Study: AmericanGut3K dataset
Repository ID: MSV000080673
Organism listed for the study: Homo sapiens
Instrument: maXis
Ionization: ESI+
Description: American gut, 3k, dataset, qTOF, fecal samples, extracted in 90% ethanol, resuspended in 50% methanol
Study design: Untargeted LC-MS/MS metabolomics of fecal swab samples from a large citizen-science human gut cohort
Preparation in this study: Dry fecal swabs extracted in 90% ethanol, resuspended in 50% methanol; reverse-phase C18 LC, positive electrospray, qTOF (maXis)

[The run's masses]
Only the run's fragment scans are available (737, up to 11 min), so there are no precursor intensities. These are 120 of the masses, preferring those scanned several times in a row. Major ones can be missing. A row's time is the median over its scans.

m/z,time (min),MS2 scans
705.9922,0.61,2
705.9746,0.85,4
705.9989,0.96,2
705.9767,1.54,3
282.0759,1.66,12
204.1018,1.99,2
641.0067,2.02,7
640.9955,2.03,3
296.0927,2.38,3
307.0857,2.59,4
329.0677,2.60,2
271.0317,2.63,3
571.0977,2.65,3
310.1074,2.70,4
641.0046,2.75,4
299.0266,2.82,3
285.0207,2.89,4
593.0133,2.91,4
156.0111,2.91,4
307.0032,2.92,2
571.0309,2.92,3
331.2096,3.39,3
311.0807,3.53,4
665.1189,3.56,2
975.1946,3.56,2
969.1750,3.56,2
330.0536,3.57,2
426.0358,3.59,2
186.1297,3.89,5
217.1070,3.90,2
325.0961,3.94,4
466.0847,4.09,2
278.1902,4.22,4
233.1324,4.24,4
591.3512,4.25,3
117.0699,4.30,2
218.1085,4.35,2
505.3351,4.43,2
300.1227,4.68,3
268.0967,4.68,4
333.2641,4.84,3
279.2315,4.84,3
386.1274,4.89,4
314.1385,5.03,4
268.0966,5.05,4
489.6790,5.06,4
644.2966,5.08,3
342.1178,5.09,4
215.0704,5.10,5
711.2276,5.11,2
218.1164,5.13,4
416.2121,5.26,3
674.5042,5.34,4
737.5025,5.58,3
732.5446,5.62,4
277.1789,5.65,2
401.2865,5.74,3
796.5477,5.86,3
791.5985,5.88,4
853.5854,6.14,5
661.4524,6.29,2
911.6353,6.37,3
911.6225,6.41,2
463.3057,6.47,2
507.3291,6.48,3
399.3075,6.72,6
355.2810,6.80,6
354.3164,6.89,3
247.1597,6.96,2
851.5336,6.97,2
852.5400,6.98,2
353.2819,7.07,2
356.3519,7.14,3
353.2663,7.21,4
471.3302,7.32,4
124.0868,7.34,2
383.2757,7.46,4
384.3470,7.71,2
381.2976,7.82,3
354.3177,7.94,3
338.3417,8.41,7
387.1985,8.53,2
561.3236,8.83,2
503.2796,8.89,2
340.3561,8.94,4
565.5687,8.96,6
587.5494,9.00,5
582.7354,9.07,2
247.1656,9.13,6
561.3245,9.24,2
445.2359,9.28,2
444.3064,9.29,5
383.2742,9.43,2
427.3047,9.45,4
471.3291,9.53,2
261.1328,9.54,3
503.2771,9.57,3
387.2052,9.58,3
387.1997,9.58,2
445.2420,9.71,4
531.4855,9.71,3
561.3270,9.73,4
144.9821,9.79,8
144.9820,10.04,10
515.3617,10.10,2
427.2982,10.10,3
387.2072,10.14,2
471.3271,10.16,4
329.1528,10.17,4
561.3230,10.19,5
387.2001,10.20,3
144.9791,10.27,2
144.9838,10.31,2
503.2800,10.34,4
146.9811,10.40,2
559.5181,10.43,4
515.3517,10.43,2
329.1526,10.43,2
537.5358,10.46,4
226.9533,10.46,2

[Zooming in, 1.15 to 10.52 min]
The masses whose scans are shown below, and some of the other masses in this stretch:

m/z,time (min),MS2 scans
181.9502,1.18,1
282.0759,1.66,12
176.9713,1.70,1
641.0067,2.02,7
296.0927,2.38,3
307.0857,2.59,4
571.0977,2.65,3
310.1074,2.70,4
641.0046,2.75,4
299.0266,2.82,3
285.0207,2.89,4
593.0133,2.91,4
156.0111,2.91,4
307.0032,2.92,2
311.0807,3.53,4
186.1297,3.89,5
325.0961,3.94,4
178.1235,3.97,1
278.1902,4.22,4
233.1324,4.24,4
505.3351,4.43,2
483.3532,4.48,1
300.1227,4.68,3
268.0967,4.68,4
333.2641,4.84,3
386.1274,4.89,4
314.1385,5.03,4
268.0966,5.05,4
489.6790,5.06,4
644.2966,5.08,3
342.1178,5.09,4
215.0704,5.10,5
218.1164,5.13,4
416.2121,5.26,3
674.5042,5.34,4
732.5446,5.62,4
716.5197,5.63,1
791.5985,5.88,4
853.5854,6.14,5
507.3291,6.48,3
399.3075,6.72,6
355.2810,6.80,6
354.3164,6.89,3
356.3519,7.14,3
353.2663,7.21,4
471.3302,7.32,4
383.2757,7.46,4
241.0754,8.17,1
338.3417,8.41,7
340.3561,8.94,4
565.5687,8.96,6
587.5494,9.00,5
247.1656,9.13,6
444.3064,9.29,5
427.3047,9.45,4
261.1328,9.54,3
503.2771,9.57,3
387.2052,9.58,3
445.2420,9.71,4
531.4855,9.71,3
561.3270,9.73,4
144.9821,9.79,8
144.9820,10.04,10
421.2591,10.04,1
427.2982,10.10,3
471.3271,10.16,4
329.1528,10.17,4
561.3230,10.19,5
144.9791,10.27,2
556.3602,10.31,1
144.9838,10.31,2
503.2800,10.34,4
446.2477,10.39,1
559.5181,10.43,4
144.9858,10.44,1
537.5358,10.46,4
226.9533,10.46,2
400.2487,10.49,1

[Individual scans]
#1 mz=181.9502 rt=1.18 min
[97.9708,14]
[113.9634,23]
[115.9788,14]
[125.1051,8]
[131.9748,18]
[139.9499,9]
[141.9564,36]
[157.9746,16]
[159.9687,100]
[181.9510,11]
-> Reads as inorganic or metal-containing ion.

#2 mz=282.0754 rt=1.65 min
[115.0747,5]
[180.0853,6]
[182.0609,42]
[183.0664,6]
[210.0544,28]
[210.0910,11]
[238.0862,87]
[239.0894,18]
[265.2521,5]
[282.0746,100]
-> Ion C16H12NO4+, likely [M+H]+ of C16H11NO4; structure open. This scan alone may not settle the call.
Peak assignments: 210.0544: C13H8NO2+; 210.0910: C14H12NO+; 238.0862: C15H12NO2+; 282.0746: precursor

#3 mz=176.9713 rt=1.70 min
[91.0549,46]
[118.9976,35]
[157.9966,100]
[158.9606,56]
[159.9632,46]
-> Tentative composition CH7O6P2+. Some main peaks are unassigned, so the spectrum may be mixed.

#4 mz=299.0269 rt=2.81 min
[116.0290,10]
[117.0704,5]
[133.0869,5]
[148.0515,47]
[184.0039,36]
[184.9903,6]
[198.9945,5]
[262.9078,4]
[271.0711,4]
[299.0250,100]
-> Ion C10H11N4O3S2+, likely [M+H]+ of C10H10N4O3S2; structure open.
Peak assignments: 184.0039: C5H4N4O2S+•; 299.0250: precursor
Candidates for C10H10N4O3S2 [M+H]+, with the chance of each: Cc1nnc(NS(=O)(=O)c2ccc(NC=O)cc2)s1 (in silico) 0.15; other 0.85

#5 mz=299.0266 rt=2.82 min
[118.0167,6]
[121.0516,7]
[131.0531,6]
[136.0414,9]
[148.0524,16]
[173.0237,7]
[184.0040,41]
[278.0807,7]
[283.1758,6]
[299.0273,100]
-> Ion C10H11N4O3S2+, likely [M+H]+ of C10H10N4O3S2; structure open.

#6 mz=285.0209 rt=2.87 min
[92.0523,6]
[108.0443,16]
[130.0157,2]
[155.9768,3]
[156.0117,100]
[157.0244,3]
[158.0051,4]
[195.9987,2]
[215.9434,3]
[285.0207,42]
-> [M+H]+ of C10H9ClN4O2S, probably Sulfachloropyridazine, Nc1ccc(S(=O)(=O)Nc2ccc(Cl)nn2)cc1.
Peak assignments: 108.0443: C6H6NO+; 156.0117: C6H6NO2S+ (*S(=O)(=O)c1ccc(N)cc1); 285.0207: precursor
Candidates for C10H9ClN4O2S [M+H]+, with the chance of each: Sulfachloropyridazine, Nc1ccc(S(=O)(=O)Nc2ccc(Cl)nn2)cc1 0.89; Sulfaclozine, Nc1ccc(S(=O)(=O)Nc2cncc(Cl)n2)cc1 0.04; other 0.07

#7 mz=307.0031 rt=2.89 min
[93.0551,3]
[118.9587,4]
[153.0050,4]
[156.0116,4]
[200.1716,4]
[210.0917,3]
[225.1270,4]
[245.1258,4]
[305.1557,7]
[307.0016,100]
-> Appears at about the same time as scan 6, and the two masses fit one molecule, C10H9ClN4O2S, as [M+H]+ there and [M+Na]+ here. The ion is then C10H9ClN4NaO2S+.

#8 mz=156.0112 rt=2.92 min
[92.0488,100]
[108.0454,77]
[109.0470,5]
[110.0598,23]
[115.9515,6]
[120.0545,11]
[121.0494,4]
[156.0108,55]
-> Tentative composition C6H6NO2S+. This scan alone may not settle the call.

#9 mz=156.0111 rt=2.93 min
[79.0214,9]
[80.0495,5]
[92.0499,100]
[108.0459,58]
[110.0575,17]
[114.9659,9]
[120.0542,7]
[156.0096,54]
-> [M+H-H2O]+ of C6H7NO3S; best candidate, uncertain: Sulfanilic acid, Nc1ccc(S(=O)(=O)O)cc1. This scan alone may not settle the call.
Peak assignments: 80.0495: C5H6N+; 92.0499: C6H6N+; 156.0096: precursor
Candidates for C6H7NO3S [M+H-H2O]+, with the chance of each: Sulfanilic acid, Nc1ccc(S(=O)(=O)O)cc1 0.66; Aniline-2-sulfonic acid, Nc1ccccc1S(=O)(=O)O 0.03; other 0.31

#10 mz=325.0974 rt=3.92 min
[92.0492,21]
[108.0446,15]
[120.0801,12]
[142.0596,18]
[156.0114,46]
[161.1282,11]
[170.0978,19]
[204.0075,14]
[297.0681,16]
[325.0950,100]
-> Ion C13H17N4O4S+, likely [M+H]+ of C13H16N4O4S; structure open.

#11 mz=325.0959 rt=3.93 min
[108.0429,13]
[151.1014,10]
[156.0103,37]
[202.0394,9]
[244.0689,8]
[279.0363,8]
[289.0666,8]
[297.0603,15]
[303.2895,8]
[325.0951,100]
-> Tentative composition C13H17N4O4S+.

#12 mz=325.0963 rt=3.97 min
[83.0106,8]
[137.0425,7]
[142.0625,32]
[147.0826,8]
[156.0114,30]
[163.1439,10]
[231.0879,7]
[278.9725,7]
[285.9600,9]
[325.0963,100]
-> Ion C13H17N4O4S+, likely [M+H]+ of C13H16N4O4S; structure open. Likely class: Benzene and substituted derivatives. This scan alone may not settle the call.
Peak assignments: 137.0425: C8H9S+; 156.0114: C6H6NO2S+; 231.0879: C11H11N4O2+; 325.0963: precursor

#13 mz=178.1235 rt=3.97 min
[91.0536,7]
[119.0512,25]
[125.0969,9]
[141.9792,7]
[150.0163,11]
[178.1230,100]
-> Ion formula C11H16NO+; adduct and structure open. This scan alone may not settle the call.

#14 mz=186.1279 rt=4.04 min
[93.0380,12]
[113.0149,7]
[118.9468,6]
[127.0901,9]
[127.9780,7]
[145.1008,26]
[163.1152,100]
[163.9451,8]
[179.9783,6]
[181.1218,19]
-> Low-mass fragments fit 145.1008 C11H13+. No confident formula. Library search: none.

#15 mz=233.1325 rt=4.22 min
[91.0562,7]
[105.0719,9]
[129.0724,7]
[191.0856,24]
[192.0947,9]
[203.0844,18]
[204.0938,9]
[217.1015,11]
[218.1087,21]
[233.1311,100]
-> Ion formula C18H17+; adduct and structure open. This scan alone may not settle the call.
Peak assignments: 191.0856: C15H11+; 203.0844: C16H11+; 204.0938: C16H12+•; 217.1015: C17H13+; 218.1087: C17H14+•; 233.1311: precursor
Candidates, with the chance of each: C=CC=C1c2ccccc2CCc2ccccc21 as [M+H]+ 0.09; OCCC=C1c2ccccc2CCc2ccccc21 as [M+H-H2O]+ 0.03; other 0.88

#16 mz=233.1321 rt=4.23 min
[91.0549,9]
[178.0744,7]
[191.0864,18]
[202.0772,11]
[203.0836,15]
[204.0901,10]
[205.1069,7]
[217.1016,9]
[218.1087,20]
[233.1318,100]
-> Ion formula C18H17+; adduct and structure open. This scan alone may not settle the call.

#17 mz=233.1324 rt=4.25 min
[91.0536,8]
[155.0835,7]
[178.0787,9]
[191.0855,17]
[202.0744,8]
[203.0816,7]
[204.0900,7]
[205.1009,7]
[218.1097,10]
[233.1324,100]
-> Ion formula C18H17+; adduct and structure open. This scan alone may not settle the call.
Peak assignments: 91.0536: C7H7+; 191.0855: C15H11+; 205.1009: C16H13+; 218.1097: C17H14+•; 233.1324: precursor
Candidates, with the chance of each: C=CC=C1c2ccccc2CCc2ccccc21 as [M+H]+ 0.09; OCCC=C1c2ccccc2CCc2ccccc21 as [M+H-H2O]+ 0.03; other 0.88

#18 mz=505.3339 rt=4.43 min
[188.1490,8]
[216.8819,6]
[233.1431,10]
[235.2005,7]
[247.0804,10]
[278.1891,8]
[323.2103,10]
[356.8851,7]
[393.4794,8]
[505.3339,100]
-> Tentative composition C26H49O9+. This scan alone may not settle the call.

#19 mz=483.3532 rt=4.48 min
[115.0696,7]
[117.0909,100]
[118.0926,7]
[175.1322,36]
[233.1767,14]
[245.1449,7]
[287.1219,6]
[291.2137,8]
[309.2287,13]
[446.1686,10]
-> [M+H]+ of C24H50O9, probably PPG (8), CC(O)COC(C)COC(C)COC(C)COC(C)COC(C)COC(C)COC(C)CO. This scan alone may not settle the call.
Peak assignments: 117.0909: C6H13O2+; 175.1322: C9H19O3+
Candidates for C24H50O9 [M+H]+, with the chance of each: PPG (8), CC(O)COC(C)COC(C)COC(C)COC(C)COC(C)COC(C)COC(C)CO 0.79; CC(O)COC(C)COC(C)COC(C)COCC(C)OCC(C)OCC(C)OCC(C)O 0.03; other 0.18

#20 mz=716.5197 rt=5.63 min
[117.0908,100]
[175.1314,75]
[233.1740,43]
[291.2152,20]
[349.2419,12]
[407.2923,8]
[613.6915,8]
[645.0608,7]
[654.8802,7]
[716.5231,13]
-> Tentative composition C36H75O13+. The selected precursor is its M+1 isotope peak.

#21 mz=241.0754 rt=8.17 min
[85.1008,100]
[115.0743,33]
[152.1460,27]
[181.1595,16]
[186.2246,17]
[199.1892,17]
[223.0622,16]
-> Low-mass fragments fit 85.1008 C6H13+. Candidate ion formulas, none certain: C8H17O6S+, score 0.33. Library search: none.

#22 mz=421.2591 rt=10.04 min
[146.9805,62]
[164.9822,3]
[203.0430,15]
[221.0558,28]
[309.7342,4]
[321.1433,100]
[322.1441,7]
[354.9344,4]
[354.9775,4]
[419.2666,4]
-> Tentative composition C24H37O6+. The call may need more than this one scan.

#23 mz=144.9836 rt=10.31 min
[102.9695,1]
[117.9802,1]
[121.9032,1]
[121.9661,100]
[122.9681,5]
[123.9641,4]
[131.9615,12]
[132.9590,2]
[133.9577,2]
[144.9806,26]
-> Reads as inorganic or metal-containing ion.

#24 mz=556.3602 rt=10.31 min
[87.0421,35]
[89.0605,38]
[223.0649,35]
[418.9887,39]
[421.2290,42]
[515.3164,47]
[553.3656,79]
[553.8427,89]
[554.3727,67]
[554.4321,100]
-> Low-mass fragments fit 89.0605 C4H9O2+. Often a marker: 89.0605 (polyethylene glycol unit); isomers are possible. No confident formula. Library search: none.

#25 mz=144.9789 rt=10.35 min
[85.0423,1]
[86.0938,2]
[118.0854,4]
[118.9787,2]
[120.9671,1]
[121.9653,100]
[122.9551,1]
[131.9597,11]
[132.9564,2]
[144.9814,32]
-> Reads as inorganic or metal-containing ion. This scan alone may not settle the call.

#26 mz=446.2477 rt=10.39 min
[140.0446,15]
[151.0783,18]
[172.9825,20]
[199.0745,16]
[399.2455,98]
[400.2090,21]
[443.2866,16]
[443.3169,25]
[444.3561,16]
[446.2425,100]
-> Low-mass fragments fit 140.0446 C5H6N3O2+. No confident formula. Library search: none.

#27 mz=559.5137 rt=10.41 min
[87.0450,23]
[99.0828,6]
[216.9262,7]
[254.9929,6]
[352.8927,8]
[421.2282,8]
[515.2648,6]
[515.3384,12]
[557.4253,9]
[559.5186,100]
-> Tentative composition C34H68N2NaO2+. This ion alone may not settle the call.

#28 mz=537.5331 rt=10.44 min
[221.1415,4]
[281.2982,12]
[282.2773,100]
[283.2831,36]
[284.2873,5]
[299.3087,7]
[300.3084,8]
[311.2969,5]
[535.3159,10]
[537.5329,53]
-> [M+H]+ of C34H68N2O2; a weak lead is N-[2-(hexadecanoylamino)ethyl]hexadecanamide, CCCCCCCCCCCCCCCC(=O)NCCNC(=O)CCCCCCCCCCCCCCC or something close to it. This scan alone may not settle the call.
Peak assignments: 282.2773: C18H36NO+; 537.5329: precursor

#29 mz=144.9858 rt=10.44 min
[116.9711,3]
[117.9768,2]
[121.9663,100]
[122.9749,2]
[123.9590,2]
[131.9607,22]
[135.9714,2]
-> Reads as inorganic or metal-containing ion. This scan alone may not settle the call.

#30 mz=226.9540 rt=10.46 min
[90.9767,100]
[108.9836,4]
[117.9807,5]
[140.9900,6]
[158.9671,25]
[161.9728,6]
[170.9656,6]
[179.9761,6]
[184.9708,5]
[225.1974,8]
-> Reads as salt cluster ion.

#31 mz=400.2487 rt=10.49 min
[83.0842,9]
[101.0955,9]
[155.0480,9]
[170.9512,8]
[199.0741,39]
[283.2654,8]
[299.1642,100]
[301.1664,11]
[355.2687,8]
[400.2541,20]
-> Tentative composition C24H34NO4+.
Peak assignments: 101.0955: C6H13O+; 155.0480: C11H7O+; 199.0741: C13H11O2+; 299.1642: C19H23O3+

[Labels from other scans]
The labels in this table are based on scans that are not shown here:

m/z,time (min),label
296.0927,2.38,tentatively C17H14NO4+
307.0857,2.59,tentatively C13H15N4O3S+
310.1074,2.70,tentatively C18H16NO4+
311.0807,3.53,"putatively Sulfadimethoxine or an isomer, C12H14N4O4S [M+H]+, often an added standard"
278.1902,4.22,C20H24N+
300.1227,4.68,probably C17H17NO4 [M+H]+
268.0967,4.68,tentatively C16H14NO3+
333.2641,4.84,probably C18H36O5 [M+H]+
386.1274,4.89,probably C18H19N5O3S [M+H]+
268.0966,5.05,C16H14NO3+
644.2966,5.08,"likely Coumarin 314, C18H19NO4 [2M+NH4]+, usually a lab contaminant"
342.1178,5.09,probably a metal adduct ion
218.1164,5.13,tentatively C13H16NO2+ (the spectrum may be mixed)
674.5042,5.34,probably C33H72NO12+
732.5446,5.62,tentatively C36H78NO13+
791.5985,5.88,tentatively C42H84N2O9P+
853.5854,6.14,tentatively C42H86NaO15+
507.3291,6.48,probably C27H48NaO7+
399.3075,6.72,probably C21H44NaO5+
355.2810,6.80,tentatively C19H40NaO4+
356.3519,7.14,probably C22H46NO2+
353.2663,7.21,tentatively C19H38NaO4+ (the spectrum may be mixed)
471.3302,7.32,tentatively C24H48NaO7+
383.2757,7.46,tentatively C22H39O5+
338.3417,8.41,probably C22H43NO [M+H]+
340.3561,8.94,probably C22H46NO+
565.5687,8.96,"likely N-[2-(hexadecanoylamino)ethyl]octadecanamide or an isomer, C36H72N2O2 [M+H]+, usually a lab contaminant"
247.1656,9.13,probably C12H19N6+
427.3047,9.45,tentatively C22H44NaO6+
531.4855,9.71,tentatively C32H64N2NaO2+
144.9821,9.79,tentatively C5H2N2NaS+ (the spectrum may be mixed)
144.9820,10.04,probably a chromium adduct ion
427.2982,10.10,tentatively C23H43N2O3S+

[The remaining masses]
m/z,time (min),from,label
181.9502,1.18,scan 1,probably an inorganic or metal-containing ion
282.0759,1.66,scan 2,probably C16H11NO4 [M+H]+
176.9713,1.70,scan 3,tentatively CH7O6P2+ (the spectrum may be mixed)
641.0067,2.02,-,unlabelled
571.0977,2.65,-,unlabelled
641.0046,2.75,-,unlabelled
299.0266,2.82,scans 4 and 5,probably C10H10N4O3S2 [M+H]+
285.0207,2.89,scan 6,"likely Sulfachloropyridazine, C10H9ClN4O2S [M+H]+, often an added standard"
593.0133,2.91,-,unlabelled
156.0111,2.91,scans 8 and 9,"tentatively Sulfanilic acid, C6H7NO3S [M+H-H2O]+, usually a lab contaminant"
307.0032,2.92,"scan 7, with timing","probably [M+Na]+ of the molecule that gives 285.0207 (likely Sulfachloropyridazine), often an added standard"
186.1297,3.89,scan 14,unlabelled
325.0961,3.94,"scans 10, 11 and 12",probably C13H16N4O4S [M+H]+
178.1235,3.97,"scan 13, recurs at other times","probably C11H16NO+ (perhaps background, or a peak's tail)"
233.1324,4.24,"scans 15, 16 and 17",probably C18H17+
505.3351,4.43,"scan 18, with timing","tentatively C26H49O9+, though it may just be [M+Na]+ of the molecule that gives 483.3532 (likely PPG (8)), usually a lab contaminant"
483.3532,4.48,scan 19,"likely PPG (8), C24H50O9 [M+H]+, usually a lab contaminant"
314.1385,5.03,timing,"probably [M+H]+ of the molecule that gives 644.2966 (likely Coumarin 314), usually a lab contaminant"
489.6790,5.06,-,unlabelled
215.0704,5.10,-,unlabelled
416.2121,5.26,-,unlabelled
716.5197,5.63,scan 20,perhaps an isotope peak of C36H75O13+
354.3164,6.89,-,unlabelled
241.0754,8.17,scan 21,unlabelled
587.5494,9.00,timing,"probably [M+Na]+ of the molecule that gives 565.5687 (likely N-[2-(hexadecanoylamino)ethyl]octadecanamide or an isomer), usually a lab contaminant"
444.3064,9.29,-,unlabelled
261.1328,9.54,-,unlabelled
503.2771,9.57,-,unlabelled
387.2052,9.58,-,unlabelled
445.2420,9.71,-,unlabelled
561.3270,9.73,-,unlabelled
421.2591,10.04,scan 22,tentatively C24H37O6+
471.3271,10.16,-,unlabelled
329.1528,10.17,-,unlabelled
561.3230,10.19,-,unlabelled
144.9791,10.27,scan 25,probably an inorganic or metal-containing ion
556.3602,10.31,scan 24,unlabelled
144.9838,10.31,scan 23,probably an inorganic or metal-containing ion
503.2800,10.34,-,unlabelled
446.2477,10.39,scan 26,unlabelled
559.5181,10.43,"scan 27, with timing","probably [M+Na]+ of the molecule that gives 537.5358 (tentatively N-[2-(hexadecanoylamino)ethyl]hexadecanamide or an isomer), usually a lab contaminant"
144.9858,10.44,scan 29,probably an inorganic or metal-containing ion
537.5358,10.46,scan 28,"tentatively N-[2-(hexadecanoylamino)ethyl]hexadecanamide or an isomer, C34H68N2O2 [M+H]+, usually a lab contaminant"
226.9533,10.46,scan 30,probably a salt cluster ion
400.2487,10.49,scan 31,tentatively C24H34NO4+

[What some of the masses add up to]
- At 2.89 min, 2 masses probably come from one molecule, likely Sulfachloropyridazine (C10H9ClN4O2S), often an added standard: 285.0207 [M+H]+ and 307.0032 [M+Na]+.
- At 5.08 min, 2 masses probably come from one molecule, likely Coumarin 314 (C18H19NO4), usually a lab contaminant: 644.2966 [2M+NH4]+ and 314.1385 [M+H]+.
- At 8.96 min, 2 masses probably come from one molecule, likely N-[2-(hexadecanoylamino)ethyl]octadecanamide or an isomer (C36H72N2O2), usually a lab contaminant: 565.5687 [M+H]+ and 587.5494 [M+Na]+.
- At 10.46 min, 2 masses probably come from one molecule, tentatively N-[2-(hexadecanoylamino)ethyl]hexadecanamide or an isomer (C34H68N2O2), usually a lab contaminant: 537.5358 [M+H]+ and 559.5181 [M+Na]+.